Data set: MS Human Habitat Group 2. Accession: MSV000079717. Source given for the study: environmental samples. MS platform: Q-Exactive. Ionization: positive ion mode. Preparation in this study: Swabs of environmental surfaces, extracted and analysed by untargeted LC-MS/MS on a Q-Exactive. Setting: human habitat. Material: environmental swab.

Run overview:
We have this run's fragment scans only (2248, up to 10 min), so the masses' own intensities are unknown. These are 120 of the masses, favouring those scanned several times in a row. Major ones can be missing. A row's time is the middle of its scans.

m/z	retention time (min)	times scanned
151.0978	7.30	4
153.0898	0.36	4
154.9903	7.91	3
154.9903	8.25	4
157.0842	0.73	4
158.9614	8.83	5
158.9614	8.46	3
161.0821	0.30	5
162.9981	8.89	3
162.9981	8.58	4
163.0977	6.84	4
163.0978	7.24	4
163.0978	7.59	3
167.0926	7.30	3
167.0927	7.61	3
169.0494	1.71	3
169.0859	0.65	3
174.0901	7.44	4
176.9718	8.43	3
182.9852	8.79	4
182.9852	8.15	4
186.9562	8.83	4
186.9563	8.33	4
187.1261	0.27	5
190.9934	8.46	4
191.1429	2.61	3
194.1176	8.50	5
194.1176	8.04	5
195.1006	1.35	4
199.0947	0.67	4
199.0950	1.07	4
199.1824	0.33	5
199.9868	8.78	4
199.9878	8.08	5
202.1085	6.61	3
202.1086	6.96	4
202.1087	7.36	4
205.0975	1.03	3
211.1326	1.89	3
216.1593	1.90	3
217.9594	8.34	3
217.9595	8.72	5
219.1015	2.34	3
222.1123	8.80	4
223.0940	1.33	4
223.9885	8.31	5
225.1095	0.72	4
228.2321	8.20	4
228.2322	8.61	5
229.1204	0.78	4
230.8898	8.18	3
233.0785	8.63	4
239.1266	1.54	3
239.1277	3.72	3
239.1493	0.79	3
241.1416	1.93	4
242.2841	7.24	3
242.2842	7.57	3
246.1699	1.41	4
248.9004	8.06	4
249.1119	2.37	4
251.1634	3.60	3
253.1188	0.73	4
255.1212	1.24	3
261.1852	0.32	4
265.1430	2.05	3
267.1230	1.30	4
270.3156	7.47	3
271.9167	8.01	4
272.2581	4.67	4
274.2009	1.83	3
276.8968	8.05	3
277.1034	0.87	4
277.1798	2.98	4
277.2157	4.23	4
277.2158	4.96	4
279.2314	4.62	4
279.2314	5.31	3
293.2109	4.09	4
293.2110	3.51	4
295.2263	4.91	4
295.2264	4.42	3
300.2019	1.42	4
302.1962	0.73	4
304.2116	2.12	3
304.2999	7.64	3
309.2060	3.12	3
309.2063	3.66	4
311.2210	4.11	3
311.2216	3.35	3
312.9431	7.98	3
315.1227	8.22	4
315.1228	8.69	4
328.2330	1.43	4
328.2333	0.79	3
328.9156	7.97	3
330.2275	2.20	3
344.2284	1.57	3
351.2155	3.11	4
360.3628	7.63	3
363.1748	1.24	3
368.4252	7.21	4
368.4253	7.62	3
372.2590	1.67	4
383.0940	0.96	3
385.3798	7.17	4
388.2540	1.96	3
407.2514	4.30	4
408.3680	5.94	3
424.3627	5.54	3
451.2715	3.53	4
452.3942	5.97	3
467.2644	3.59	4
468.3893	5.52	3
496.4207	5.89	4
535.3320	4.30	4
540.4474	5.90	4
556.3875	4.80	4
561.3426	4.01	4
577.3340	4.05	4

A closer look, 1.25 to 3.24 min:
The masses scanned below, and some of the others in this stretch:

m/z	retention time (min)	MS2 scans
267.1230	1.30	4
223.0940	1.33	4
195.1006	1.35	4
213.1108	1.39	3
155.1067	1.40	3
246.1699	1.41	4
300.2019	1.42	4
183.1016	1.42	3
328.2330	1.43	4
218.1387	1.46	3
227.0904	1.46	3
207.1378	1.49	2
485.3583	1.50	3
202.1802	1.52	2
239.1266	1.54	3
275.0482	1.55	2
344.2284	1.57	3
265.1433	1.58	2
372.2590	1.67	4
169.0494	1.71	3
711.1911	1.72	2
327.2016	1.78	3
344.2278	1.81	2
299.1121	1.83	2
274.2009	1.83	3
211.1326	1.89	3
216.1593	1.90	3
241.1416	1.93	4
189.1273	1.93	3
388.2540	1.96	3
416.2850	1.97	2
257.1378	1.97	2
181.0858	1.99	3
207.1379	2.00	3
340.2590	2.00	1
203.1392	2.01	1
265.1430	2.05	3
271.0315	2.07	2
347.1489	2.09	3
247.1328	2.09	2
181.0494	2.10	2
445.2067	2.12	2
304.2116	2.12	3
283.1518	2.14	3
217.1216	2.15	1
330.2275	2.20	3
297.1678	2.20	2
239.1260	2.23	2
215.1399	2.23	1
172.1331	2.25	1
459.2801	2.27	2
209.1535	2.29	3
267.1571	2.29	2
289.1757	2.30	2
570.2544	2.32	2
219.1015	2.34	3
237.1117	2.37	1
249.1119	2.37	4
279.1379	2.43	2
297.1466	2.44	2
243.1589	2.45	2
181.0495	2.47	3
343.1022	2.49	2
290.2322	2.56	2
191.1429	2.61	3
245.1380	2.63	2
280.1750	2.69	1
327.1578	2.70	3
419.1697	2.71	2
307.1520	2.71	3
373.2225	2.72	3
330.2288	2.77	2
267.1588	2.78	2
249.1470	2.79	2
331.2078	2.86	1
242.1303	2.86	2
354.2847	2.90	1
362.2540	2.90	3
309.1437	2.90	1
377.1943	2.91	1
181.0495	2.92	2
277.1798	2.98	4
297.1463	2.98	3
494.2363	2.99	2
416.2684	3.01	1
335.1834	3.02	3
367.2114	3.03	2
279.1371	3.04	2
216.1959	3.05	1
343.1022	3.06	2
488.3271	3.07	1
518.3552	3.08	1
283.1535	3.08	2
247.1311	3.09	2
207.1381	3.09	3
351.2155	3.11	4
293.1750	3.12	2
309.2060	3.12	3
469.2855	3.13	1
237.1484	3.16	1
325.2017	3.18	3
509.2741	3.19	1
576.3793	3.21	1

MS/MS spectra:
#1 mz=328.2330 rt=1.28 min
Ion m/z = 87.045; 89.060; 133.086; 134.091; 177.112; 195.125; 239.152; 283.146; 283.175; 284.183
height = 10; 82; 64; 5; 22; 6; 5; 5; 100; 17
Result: Tentatively CCOCCOCCOCCOCCOCCOCCO (C14H30O7, [M+NH4]+). (p = 0.61). Likely class: Organooxygen compounds.
Possible structures for C14H30O7 [M+NH4]+ (probability):
- 61% CCOCCOCCOCCOCCOCCOCCO
- 39% other
Peak assignments:
- 87.045 C4H7O2+
- 89.060 C4H9O2+
- 177.112 C8H17O4+
- 283.175 C12H27O7+ loss of C2H7N

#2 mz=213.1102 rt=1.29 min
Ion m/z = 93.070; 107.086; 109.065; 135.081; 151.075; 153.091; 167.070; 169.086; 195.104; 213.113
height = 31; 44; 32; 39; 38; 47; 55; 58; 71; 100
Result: No confident match or formula.

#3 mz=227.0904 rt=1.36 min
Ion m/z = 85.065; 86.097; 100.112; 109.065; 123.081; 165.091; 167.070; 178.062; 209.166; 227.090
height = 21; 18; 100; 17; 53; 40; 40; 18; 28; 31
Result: Losses from the precursor: C2H4O2 to 167.070. Low-mass fragments fit 109.065 C7H9O+, 85.065 C5H9O+.

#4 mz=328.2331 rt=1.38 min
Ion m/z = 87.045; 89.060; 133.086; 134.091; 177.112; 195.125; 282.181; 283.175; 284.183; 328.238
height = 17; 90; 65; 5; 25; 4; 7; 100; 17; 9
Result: Tentatively CCOCCOCCOCCOCCOCCOCCO (C14H30O7, [M+NH4]+). (p = 0.61). Likely class: Organooxygen compounds.
Possible structures for C14H30O7 [M+NH4]+ (probability):
- 61% CCOCCOCCOCCOCCOCCOCCO
- 39% other
Peak assignments:
- 87.045 C4H7O2+
- 89.060 C4H9O2+
- 177.112 C8H17O4+
- 283.175 C12H27O7+ loss of C2H7N

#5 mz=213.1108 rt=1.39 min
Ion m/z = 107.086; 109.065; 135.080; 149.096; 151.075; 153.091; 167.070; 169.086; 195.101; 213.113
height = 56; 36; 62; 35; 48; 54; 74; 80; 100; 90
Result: C11H17O4+; most likely C11H16O4 as [M+H]+. No structure assigned. A better scan would help confirm this. (p = 0.73).
Peak assignments:
- 107.086 C8H11+ loss of C3H6O4
- 109.065 C7H9O+ loss of C4H8O3
- 149.096 C10H13O+ loss of CH2O2 + H2O
- 151.075 C9H11O2+ loss of C2H6O2
- 153.091 C9H13O2+ loss of C2H4O2
- 167.070 C9H11O3+ loss of C2H6O
- 169.086 C9H13O3+ loss of C2H4O
- 195.101 C11H15O3+ loss of H2O
- 213.113 C11H17O4+ (precursor)

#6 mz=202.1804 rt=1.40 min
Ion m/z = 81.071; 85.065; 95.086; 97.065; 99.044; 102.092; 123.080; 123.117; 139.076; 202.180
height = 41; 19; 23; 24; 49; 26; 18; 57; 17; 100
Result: The ion is C11H24NO2+.

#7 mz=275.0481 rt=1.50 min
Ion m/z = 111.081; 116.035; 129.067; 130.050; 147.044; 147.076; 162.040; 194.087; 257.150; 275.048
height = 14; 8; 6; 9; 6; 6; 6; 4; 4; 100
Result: The ion is C13H11N2O3S+. A better scan would help confirm this.

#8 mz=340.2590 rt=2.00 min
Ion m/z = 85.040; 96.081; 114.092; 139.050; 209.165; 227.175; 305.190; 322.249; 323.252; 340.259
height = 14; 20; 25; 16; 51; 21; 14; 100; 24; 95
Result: C18H34N3O3+; most likely C18H33N3O3 as [M+H]+. No structure assigned. (p = 0.85).
Possible structures (probability):
- 52% O=C1CCCCCNC(=O)CCCCCNC(=O)CCCCCN1 as [M+H]+
- 4% 6-[6-(6-aminohexanoylamino)hexanoylamino]hexanoic acid, NCCCCCC(=O)NCCCCCC(=O)NCCCCCC(=O)O as [M+H-H2O]+
- 44% other
Peak assignments:
- 85.040 C3H5N2O+
- 96.081 C6H10N+
- 114.092 C6H12NO+
- 139.050 C6H7N2O2+
- 209.165 C12H21N2O+ loss of C6H13NO2
- 227.175 C12H23N2O2+ loss of C6H11NO
- 322.249 C18H32N3O2+ loss of H2O
- 340.259 C18H34N3O3+ (precursor)

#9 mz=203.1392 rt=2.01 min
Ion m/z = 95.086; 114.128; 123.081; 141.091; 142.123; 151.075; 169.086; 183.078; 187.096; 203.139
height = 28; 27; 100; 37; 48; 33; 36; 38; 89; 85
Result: The ion is C9H19N2O3+. A better scan would help confirm this. (p = 0.97).
Peak assignments:
- 95.086 C7H11+ loss of C2H8N2O3
- 114.128 C7H16N+ loss of C2H3NO3
- 141.091 C8H13O2+ loss of CH6N2O
- 142.123 C8H16NO+ loss of CH3NO2
- 203.139 C9H19N2O3+ (precursor)

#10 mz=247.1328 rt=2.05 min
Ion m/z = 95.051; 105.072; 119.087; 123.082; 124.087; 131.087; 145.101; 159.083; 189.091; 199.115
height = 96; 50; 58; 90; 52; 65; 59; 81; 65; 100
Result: Low-mass fragments fit 145.101 C11H13+, 124.087 C6H10N3+.

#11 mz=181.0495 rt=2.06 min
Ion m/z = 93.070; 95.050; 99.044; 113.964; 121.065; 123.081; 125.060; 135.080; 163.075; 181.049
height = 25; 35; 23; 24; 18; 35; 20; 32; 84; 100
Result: The ion is C9H9O4+.

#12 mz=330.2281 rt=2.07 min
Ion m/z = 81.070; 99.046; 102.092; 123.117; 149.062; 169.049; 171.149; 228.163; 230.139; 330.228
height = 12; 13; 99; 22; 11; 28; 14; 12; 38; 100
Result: Ion formula probably C17H32NO5+. A better scan would help confirm this. (p = 0.70).
Possible structures for C17H31NO5 [M+H]+ (probability):
- 12% CCOC(=O)CCC(=O)OC1CC(C)(C)N(CCO)C(C)(C)C1 (in silico)
- 88% other
Peak assignments:
- 81.070 C6H9+
- 102.092 C5H12NO+
- 123.117 C9H15+
- 169.049 C8H9O4+
- 230.139 C11H20NO4+ loss of C6H12O
- 330.228 C17H32NO5+ (precursor)

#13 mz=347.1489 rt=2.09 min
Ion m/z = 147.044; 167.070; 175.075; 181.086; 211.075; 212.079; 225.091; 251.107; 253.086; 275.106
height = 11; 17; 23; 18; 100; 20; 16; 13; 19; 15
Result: Tentatively Oc1ccc2cc1-c1cc(ccc1O)CC(O)C(O)CC(O)C(O)C2 or a related isomer (C19H22O6, [M+H]+). (p = 0.51).
Possible structures for C19H22O6 [M+H]+ (probability):
- 35% Oc1ccc2cc1-c1cc(ccc1O)CC(O)C(O)CC(O)C(O)C2
- 8% Oc1ccc2cc1-c1cc(ccc1O)CC(O)C(O)C(O)CC(O)C2
- 57% other
Peak assignments:
- 147.044 C9H7O2+
- 167.070 C9H11O3+ loss of C10H12O3
- 175.075 C11H11O2+ loss of C8H12O4
- 181.086 C10H13O3+ loss of C9H10O3
- 211.075 C14H11O2+ loss of C5H12O4
- 225.091 C15H13O2+ loss of C4H10O4
- 251.107 C17H15O2+
- 253.086 C16H13O3+
- 275.106 C19H15O2+

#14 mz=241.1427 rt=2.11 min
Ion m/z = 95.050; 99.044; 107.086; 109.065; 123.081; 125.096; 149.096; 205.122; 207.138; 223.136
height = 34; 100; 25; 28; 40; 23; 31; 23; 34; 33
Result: C13H21O4+; most likely C13H20O4 as [M+H]+. No structure assigned. (p = 0.84).
Peak assignments:
- 95.050 C6H7O+ loss of C7H14O3
- 99.044 C5H7O2+ loss of C8H14O2
- 107.086 C8H11+ loss of C5H10O4
- 109.065 C7H9O+ loss of C6H12O3
- 149.096 C10H13O+ loss of C3H8O3
- 205.122 C13H17O2+ loss of 2 H2O

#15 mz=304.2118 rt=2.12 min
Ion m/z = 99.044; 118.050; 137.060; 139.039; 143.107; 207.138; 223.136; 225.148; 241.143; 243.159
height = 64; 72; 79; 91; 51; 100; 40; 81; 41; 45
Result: Ion formula probably C15H30NO5+. A better scan would help confirm this. (p = 0.72).
Possible structures for C15H30NO5 [M]+ (probability):
- 11% C[N+](C)(CCO)CCOC(=O)CCCCCCCC(=O)O (in silico)
- 89% other
Peak assignments:
- 99.044 C5H7O2+
- 118.050 C4H8NO3+ loss of C11H22O2
- 137.060 C8H9O2+
- 139.039 C7H7O3+
- 143.107 C8H15O2+ loss of C7H15NO3
- 207.138 C13H19O2+
- 225.148 C13H21O3+
- 241.143 C13H21O4+
- 243.159 C13H23O4+ loss of C2H7NO

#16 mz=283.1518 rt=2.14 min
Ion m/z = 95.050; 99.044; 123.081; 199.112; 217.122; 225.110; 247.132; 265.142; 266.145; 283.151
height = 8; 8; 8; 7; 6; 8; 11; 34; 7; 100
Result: C13H24NaO5+; most likely C13H24O5 as [M+Na]+. No structure assigned. A better scan would help confirm this. (p = 0.74).
Peak assignments:
- 95.050 C6H7O+
- 99.044 C5H7O2+ loss of C8H17NaO3
- 225.110 C10H18NaO4+ loss of C3H6O
- 265.142 C13H22NaO4+ loss of H2O
- 283.151 C13H24NaO5+ (precursor)

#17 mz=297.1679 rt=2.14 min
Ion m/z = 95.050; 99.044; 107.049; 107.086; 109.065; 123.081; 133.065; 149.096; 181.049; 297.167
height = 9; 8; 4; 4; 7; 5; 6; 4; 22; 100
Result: Ion formula probably C14H26NaO5+. (p = 0.68).
Peak assignments:
- 95.050 C6H7O+
- 99.044 C5H7O2+ loss of C9H19NaO3
- 107.049 C7H7O+
- 107.086 C8H11+
- 109.065 C7H9O+
- 133.065 C9H9O+
- 149.096 C10H13O+
- 297.167 C14H26NaO5+ (precursor)

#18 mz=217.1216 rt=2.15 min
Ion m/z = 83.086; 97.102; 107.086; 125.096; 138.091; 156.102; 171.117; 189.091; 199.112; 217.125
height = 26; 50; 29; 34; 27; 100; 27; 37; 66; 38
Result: The ion is C14H17O2+. (p = 0.94).
Peak assignments:
- 83.086 C6H11+ loss of C8H6O2
- 97.102 C7H13+ loss of C7H4O2
- 107.086 C8H11+ loss of C6H6O2
- 171.117 C13H15+ loss of CH2O2
- 189.091 C12H13O2+ loss of C2H4
- 199.112 C14H15O+ loss of H2O
- 217.125 C14H17O2+ (precursor)

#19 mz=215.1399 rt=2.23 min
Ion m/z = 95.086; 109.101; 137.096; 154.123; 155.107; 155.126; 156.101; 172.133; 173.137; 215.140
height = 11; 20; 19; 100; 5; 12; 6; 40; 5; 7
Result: C10H19N2O3+; most likely C10H18N2O3 as [M+H]+. No structure assigned. (p = 0.95).
Possible structures for C10H18N2O3 [M+H]+ (probability):
- 39% Dethiobiotin, CC1NC(=O)NC1CCCCCC(=O)O
- 4% 2-[1-[(carbamoylamino)methyl]cyclohexyl]acetic acid, NC(=O)NCC1(CC(=O)O)CCCCC1
- 57% other
Peak assignments:
- 95.086 C7H11+ loss of C3H8N2O3
- 109.101 C8H13+ loss of C2H6N2O3
- 137.096 C9H13O+ loss of CH6N2O2
- 154.123 C9H16NO+ loss of CH3NO2
- 155.107 C9H15O2+ loss of CH4N2O
- 156.101 C8H14NO2+ loss of C2H5NO
- 172.133 C9H18NO2+ loss of HNCO
- 215.140 C10H19N2O3+ (precursor)

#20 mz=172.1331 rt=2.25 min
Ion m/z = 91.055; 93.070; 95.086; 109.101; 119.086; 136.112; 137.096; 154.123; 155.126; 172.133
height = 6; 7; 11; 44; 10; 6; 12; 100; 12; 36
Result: The ion is C9H18NO2+. (p = 1.00).
Peak assignments:
- 91.055 C7H7+
- 93.070 C7H9+
- 95.086 C7H11+ loss of C2H7NO2
- 109.101 C8H13+ loss of CH5NO2
- 119.086 C9H11+ loss of 2 H2O + NH3
- 136.112 C9H14N+ loss of 2 H2O
- 137.096 C9H13O+ loss of H2O + NH3
- 154.123 C9H16NO+ loss of H2O
- 172.133 C9H18NO2+ (precursor)

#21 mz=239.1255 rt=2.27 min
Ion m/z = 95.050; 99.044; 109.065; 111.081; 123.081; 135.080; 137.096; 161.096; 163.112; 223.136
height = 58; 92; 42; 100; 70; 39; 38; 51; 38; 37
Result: Low-mass fragments fit 111.081 C7H11O+, 99.044 C5H7O2+.

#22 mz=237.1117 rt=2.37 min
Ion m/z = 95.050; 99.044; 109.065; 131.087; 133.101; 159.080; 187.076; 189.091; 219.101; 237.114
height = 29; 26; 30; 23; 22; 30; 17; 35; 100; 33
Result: C13H17O4+; most likely C13H16O4 as [M+H]+. No structure assigned. (p = 0.92).
Peak assignments:
- 95.050 C6H7O+ loss of C7H10O3
- 99.044 C5H7O2+ loss of C8H10O2
- 109.065 C7H9O+ loss of C6H8O3
- 159.080 C11H11O+ loss of C2H6O3
- 187.076 C12H11O2+
- 189.091 C12H13O2+ loss of CH4O2
- 219.101 C13H15O3+ loss of H2O
- 237.114 C13H17O4+ (precursor)

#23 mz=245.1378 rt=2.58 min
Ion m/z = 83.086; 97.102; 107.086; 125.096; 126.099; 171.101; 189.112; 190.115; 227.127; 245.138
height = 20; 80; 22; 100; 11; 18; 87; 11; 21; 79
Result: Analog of Azelaic acid (O=C(O)CCCCCCCC(=O)O); mass difference +56.0262, +C3H4O. Likely C12H20O5, observed as [M+H]+. The link is tentative.
Peak assignments:
- 83.086 C6H11+ loss of C6H10O5
- 97.102 C7H13+ loss of C5H8O5
- 107.086 C8H11+ loss of C4H10O5
- 171.101 C9H15O3+ loss of C3H6O2
- 189.112 C9H17O4+ loss of C3H4O
- 245.138 C12H21O5+ (precursor)

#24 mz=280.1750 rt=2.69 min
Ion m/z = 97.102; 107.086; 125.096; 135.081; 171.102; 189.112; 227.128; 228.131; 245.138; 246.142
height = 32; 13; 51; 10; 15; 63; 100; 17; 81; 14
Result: C12H26NO6+; most likely C12H22O6 as [M+NH4]+. No structure assigned. (p = 0.98).
Peak assignments:
- 97.102 C7H13+ loss of C5H13NO6
- 107.086 C8H11+
- 171.102 C9H15O3+
- 189.112 C9H17O4+ loss of C3H9NO2
- 227.128 C12H19O4+ loss of 2 H2O + NH3
- 245.138 C12H21O5+ loss of H2O + NH3

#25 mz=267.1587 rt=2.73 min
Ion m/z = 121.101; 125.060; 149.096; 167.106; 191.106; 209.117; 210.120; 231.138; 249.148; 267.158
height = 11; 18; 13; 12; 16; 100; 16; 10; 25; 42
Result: The ion is C15H23O4+. (p = 1.00).
Peak assignments:
- 125.060 C7H9O2+ loss of C8H14O2
- 149.096 C10H13O+ loss of C5H10O3
- 167.106 C10H15O2+ loss of C5H8O2
- 191.106 C12H15O2+ loss of C3H8O2
- 209.117 C12H17O3+ loss of C3H6O
- 231.138 C15H19O2+ loss of 2 H2O
- 249.148 C15H21O3+ loss of H2O
- 267.158 C15H23O4+ (precursor)

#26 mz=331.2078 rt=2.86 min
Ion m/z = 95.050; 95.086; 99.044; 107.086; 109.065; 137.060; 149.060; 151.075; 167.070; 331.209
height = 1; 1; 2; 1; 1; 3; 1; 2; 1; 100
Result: Low-mass fragments fit 109.065 C7H9O+, 107.086 C8H11+, 99.044 C5H7O2+, 95.086 C7H11+, 95.050 C6H7O+.

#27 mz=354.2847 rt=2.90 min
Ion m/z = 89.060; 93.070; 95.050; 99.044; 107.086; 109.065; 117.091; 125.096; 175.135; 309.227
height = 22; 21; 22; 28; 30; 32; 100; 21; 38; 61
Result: The ion is C17H40NO6+. (p = 0.93).
Peak assignments:
- 89.060 C4H9O2+
- 93.070 C7H9+
- 95.050 C6H7O+
- 99.044 C5H7O2+
- 107.086 C8H11+
- 109.065 C7H9O+
- 117.091 C6H13O2+
- 175.135 C12H17N+•
- 309.227 C15H33O6+ loss of C2H7N

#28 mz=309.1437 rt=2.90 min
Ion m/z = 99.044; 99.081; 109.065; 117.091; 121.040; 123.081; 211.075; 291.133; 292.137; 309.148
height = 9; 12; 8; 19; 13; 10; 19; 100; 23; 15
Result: C15H21N2O5+; most likely C15H20N2O5 as [M+H]+. No structure assigned. (p = 0.88).
Peak assignments:
- 99.044 C5H7O2+
- 99.081 C6H11O+
- 109.065 C7H9O+
- 117.091 C6H13O2+ loss of C9H8N2O3
- 121.040 C6H5N2O+ loss of C9H16O4
- 211.075 C14H11O2+
- 291.133 C15H19N2O4+ loss of H2O
- 309.148 C15H21N2O5+ (precursor)

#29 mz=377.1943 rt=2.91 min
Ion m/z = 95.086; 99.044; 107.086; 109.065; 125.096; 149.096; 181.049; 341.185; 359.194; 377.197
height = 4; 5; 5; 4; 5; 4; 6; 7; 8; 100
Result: Low-mass fragments fit 109.065 C7H9O+, 107.086 C8H11+, 99.044 C5H7O2+, 95.086 C7H11+.

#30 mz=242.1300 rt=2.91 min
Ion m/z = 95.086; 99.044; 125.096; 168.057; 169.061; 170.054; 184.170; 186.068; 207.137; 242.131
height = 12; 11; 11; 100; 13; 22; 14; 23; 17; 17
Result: Tentatively threo-Dihydrobupropion, CC(NC(C)(C)C)C(O)c1cccc(Cl)c1 (C13H20ClNO, [M+H]+). (p = 0.58).
Possible structures for C13H20ClNO [M+H]+ (probability):
- 58% threo-Dihydrobupropion, CC(NC(C)(C)C)C(O)c1cccc(Cl)c1
- 42% other
Peak assignments:
- 95.086 C7H11+ loss of C6H10ClNO
- 168.057 C9H11ClN+ loss of C4H10O
- 186.068 C9H13ClNO+ loss of C4H8
- 242.131 C13H21ClNO+ (precursor)

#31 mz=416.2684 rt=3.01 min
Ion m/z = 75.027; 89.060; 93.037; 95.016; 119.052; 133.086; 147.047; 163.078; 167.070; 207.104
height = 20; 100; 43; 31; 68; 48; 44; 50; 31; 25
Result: Low-mass fragments fit 89.060 C4H9O2+.

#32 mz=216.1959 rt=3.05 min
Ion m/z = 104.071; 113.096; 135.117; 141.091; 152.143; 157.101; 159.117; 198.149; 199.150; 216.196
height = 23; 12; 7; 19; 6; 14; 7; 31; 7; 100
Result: Ion formula probably C12H26NO2+.

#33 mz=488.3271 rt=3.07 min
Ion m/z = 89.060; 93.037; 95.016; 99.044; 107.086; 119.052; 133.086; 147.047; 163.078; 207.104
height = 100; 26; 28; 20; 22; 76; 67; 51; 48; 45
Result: Low-mass fragments fit 107.086 C8H11+, 99.044 C5H7O2+, 89.060 C4H9O2+.

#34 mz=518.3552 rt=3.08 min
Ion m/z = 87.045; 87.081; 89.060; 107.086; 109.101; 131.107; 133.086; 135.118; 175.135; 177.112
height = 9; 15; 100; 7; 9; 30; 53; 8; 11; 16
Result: C23H52NO11+; most likely C23H48O11 as [M+NH4]+. No structure assigned. (p = 0.94). Likely class: Organooxygen compounds.
Possible structures for C23H48O11 [M+NH4]+ (probability):
- 22% CCCOCCOCCOCCOCCOCCOCCOCCOCCOCCOCCO
- 18% CC(C)OCCOCCOCCOCCOCCOCCOCCOCCOCCOCCO
- 60% other
Peak assignments:
- 87.045 C4H7O2+
- 87.081 C5H11O+
- 89.060 C4H9O2+
- 107.086 C8H11+
- 109.101 C8H13+
- 131.107 C7H15O2+
- 175.135 C12H17N+•
- 177.112 C8H17O4+

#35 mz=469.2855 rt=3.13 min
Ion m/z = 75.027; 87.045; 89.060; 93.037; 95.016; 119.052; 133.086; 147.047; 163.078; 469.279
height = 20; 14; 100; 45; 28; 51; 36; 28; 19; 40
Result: Low-mass fragments fit 89.060 C4H9O2+, 87.045 C4H7O2+.

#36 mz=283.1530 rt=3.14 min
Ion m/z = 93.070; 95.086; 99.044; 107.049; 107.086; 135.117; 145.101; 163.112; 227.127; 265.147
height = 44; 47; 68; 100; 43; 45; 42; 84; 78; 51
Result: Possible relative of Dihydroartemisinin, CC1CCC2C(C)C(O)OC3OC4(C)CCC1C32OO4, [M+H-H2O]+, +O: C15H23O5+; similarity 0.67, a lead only. Formula candidates: C15H23O5+ 0.57. If C15H23O5+: assigned product ions: 227.127 C12H19O4+, 163.112 C11H15O+, 145.101 C11H13+, 135.117 C10H15+, 107.086 C8H11+, 107.049 C7H7O+, 99.044 C5H7O2+, 95.086 C7H11+, 93.070 C7H9+.

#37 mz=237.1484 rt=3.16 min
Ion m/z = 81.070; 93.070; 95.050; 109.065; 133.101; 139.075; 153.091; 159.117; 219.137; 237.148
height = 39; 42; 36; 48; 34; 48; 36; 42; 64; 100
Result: Level 3: related to the [M+H-2H2O]+ ion of Dihydroartemisinin, CC1CCC2C(C)C(O)OC3OC4(C)CCC1C32OO4, with -C (-12.0000 Da). Ion formula C14H21O3+. Treat the relationship as a lead only.
Peak assignments:
- 81.070 C6H9+ loss of C8H12O3
- 93.070 C7H9+ loss of C7H12O3
- 95.050 C6H7O+ loss of C8H14O2
- 109.065 C7H9O+ loss of C7H12O2
- 139.075 C8H11O2+ loss of C6H10O
- 159.117 C12H15+ loss of C2H6O3
- 219.137 C14H19O2+ loss of H2O
- 237.148 C14H21O3+ (precursor)

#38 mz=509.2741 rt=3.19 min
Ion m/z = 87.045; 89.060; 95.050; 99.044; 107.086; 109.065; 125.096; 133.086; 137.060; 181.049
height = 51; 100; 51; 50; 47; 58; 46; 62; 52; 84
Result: Formula candidates: C27H41O9+ 0.78. If C27H41O9+: peaks explained: 181.049 C9H9O4+, 137.060 C8H9O2+, 109.065 C7H9O+, 107.086 C8H11+, 99.044 C5H7O2+, 95.050 C6H7O+, 89.060 C4H9O2+.

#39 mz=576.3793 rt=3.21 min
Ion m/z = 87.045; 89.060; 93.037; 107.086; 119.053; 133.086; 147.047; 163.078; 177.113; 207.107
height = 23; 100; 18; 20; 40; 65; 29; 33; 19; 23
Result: Low-mass fragments fit 107.086 C8H11+, 89.060 C4H9O2+, 87.045 C4H7O2+.

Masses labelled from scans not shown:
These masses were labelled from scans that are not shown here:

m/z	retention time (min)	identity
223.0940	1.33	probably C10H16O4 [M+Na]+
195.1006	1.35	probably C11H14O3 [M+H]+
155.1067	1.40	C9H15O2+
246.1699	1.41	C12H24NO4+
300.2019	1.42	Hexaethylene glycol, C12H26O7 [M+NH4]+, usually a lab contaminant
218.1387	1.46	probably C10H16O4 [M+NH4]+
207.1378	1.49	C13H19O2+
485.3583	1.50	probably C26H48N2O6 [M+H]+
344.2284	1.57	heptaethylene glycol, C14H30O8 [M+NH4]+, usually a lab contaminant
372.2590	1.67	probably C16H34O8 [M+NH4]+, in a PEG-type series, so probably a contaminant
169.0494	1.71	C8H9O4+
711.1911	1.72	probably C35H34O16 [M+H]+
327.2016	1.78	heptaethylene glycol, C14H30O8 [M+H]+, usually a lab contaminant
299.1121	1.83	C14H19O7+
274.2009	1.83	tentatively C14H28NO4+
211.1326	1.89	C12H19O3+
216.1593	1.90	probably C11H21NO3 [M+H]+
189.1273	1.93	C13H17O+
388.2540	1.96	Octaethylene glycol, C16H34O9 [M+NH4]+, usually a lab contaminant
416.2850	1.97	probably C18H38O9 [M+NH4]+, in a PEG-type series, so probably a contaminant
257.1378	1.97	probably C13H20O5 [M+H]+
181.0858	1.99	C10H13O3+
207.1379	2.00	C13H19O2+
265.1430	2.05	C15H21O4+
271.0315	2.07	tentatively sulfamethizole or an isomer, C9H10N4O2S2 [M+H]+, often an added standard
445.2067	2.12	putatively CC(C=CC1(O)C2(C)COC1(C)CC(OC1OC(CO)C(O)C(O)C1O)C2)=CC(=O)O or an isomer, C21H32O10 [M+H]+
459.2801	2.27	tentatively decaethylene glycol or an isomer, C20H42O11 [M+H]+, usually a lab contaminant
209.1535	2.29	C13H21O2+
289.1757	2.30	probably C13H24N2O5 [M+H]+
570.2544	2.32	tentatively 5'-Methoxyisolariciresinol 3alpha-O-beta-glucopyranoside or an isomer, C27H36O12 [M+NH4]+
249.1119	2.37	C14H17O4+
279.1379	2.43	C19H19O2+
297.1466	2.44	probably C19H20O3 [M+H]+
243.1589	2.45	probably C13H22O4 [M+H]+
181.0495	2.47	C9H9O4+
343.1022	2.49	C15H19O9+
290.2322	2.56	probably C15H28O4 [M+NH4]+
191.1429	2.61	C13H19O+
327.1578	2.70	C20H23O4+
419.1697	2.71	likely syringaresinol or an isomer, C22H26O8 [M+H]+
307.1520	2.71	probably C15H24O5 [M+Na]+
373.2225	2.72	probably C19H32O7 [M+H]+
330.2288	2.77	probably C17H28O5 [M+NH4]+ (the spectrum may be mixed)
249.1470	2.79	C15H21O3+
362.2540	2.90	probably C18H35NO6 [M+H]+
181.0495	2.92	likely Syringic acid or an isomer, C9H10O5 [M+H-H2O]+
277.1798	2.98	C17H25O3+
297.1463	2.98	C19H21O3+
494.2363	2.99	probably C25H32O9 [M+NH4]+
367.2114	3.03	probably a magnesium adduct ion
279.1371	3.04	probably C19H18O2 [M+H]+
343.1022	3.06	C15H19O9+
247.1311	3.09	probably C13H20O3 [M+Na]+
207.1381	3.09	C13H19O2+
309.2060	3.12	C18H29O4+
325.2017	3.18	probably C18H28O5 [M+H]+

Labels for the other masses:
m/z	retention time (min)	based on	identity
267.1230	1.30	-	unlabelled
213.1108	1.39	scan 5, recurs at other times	probably C11H16O4 [M+H]+ (perhaps background, or a peak's tail)
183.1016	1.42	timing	probably [M+H-H2O]+ of the molecule that gives 218.1387 (C10H16O4)
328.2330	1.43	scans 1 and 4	tentatively CCOCCOCCOCCOCCOCCOCCO, C14H30O7 [M+NH4]+, usually a lab contaminant
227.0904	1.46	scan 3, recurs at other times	unlabelled (perhaps background, or a peak's tail)
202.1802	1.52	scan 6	probably C11H24NO2+
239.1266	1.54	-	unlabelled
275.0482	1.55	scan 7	probably C13H11N2O3S+
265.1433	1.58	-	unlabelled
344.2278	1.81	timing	probably [M+NH4]+ of the molecule that gives 327.2016 (heptaethylene glycol), usually a lab contaminant
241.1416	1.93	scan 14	probably C13H20O4 [M+H]+
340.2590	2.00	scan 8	probably C18H33N3O3 [M+H]+
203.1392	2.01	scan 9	probably C9H19N2O3+
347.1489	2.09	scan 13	tentatively Oc1ccc2cc1-c1cc(ccc1O)CC(O)C(O)CC(O)C(O)C2 or an isomer, C19H22O6 [M+H]+
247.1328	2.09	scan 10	unlabelled
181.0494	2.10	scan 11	probably C9H9O4+
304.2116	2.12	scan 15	tentatively C15H30NO5+
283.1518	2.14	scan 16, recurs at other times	probably C13H24O5 [M+Na]+ (perhaps background, or a peak's tail)
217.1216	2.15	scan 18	C14H17O2+
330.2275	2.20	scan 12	tentatively C17H32NO5+
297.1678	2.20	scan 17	tentatively C14H26NaO5+
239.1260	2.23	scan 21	unlabelled
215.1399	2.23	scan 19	probably C10H18N2O3 [M+H]+
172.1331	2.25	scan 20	C9H18NO2+
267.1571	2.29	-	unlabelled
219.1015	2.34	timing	probably [M+H-H2O]+ of the molecule that gives 237.1117 (C13H16O4)
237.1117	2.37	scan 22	probably C13H16O4 [M+H]+
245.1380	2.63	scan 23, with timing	probably [M+H-H2O]+ of the molecule that gives 280.1750 (C12H22O6)
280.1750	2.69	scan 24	probably C12H22O6 [M+NH4]+
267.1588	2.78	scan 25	C15H23O4+
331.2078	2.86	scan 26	unlabelled
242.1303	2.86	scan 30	tentatively threo-Dihydrobupropion, C13H20ClNO [M+H]+
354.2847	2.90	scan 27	C17H40NO6+
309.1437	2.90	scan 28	probably C15H20N2O5 [M+H]+
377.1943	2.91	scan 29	unlabelled
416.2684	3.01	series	likely a PEG-type polymer or detergent, in a series with steps of C2H4O
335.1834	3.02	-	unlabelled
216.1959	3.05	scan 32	tentatively C12H26NO2+
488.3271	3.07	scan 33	unlabelled
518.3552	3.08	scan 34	probably C23H48O11 [M+NH4]+
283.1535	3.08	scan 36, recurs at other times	unlabelled (perhaps background, or a peak's tail)
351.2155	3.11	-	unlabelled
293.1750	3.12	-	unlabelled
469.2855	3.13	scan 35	unlabelled
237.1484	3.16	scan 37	C14H21O3+
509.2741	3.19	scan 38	unlabelled
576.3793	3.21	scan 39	unlabelled

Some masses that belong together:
- At 1.46 min, 2 masses probably come from one molecule, C10H16O4: 218.1387 [M+NH4]+ and 183.1016 [M+H-H2O]+.
- At 1.78 min, 2 masses probably come from one molecule, heptaethylene glycol (C14H30O8), usually a lab contaminant: 327.2016 [M+H]+ and 344.2278 [M+NH4]+.
- At 2.37 min, 2 masses probably come from one molecule, C13H16O4: 237.1117 [M+H]+ and 219.1015 [M+H-H2O]+.
- At 2.69 min, 2 masses probably come from one molecule, C12H22O6: 280.1750 [M+NH4]+ and 245.1380 [M+H-H2O]+.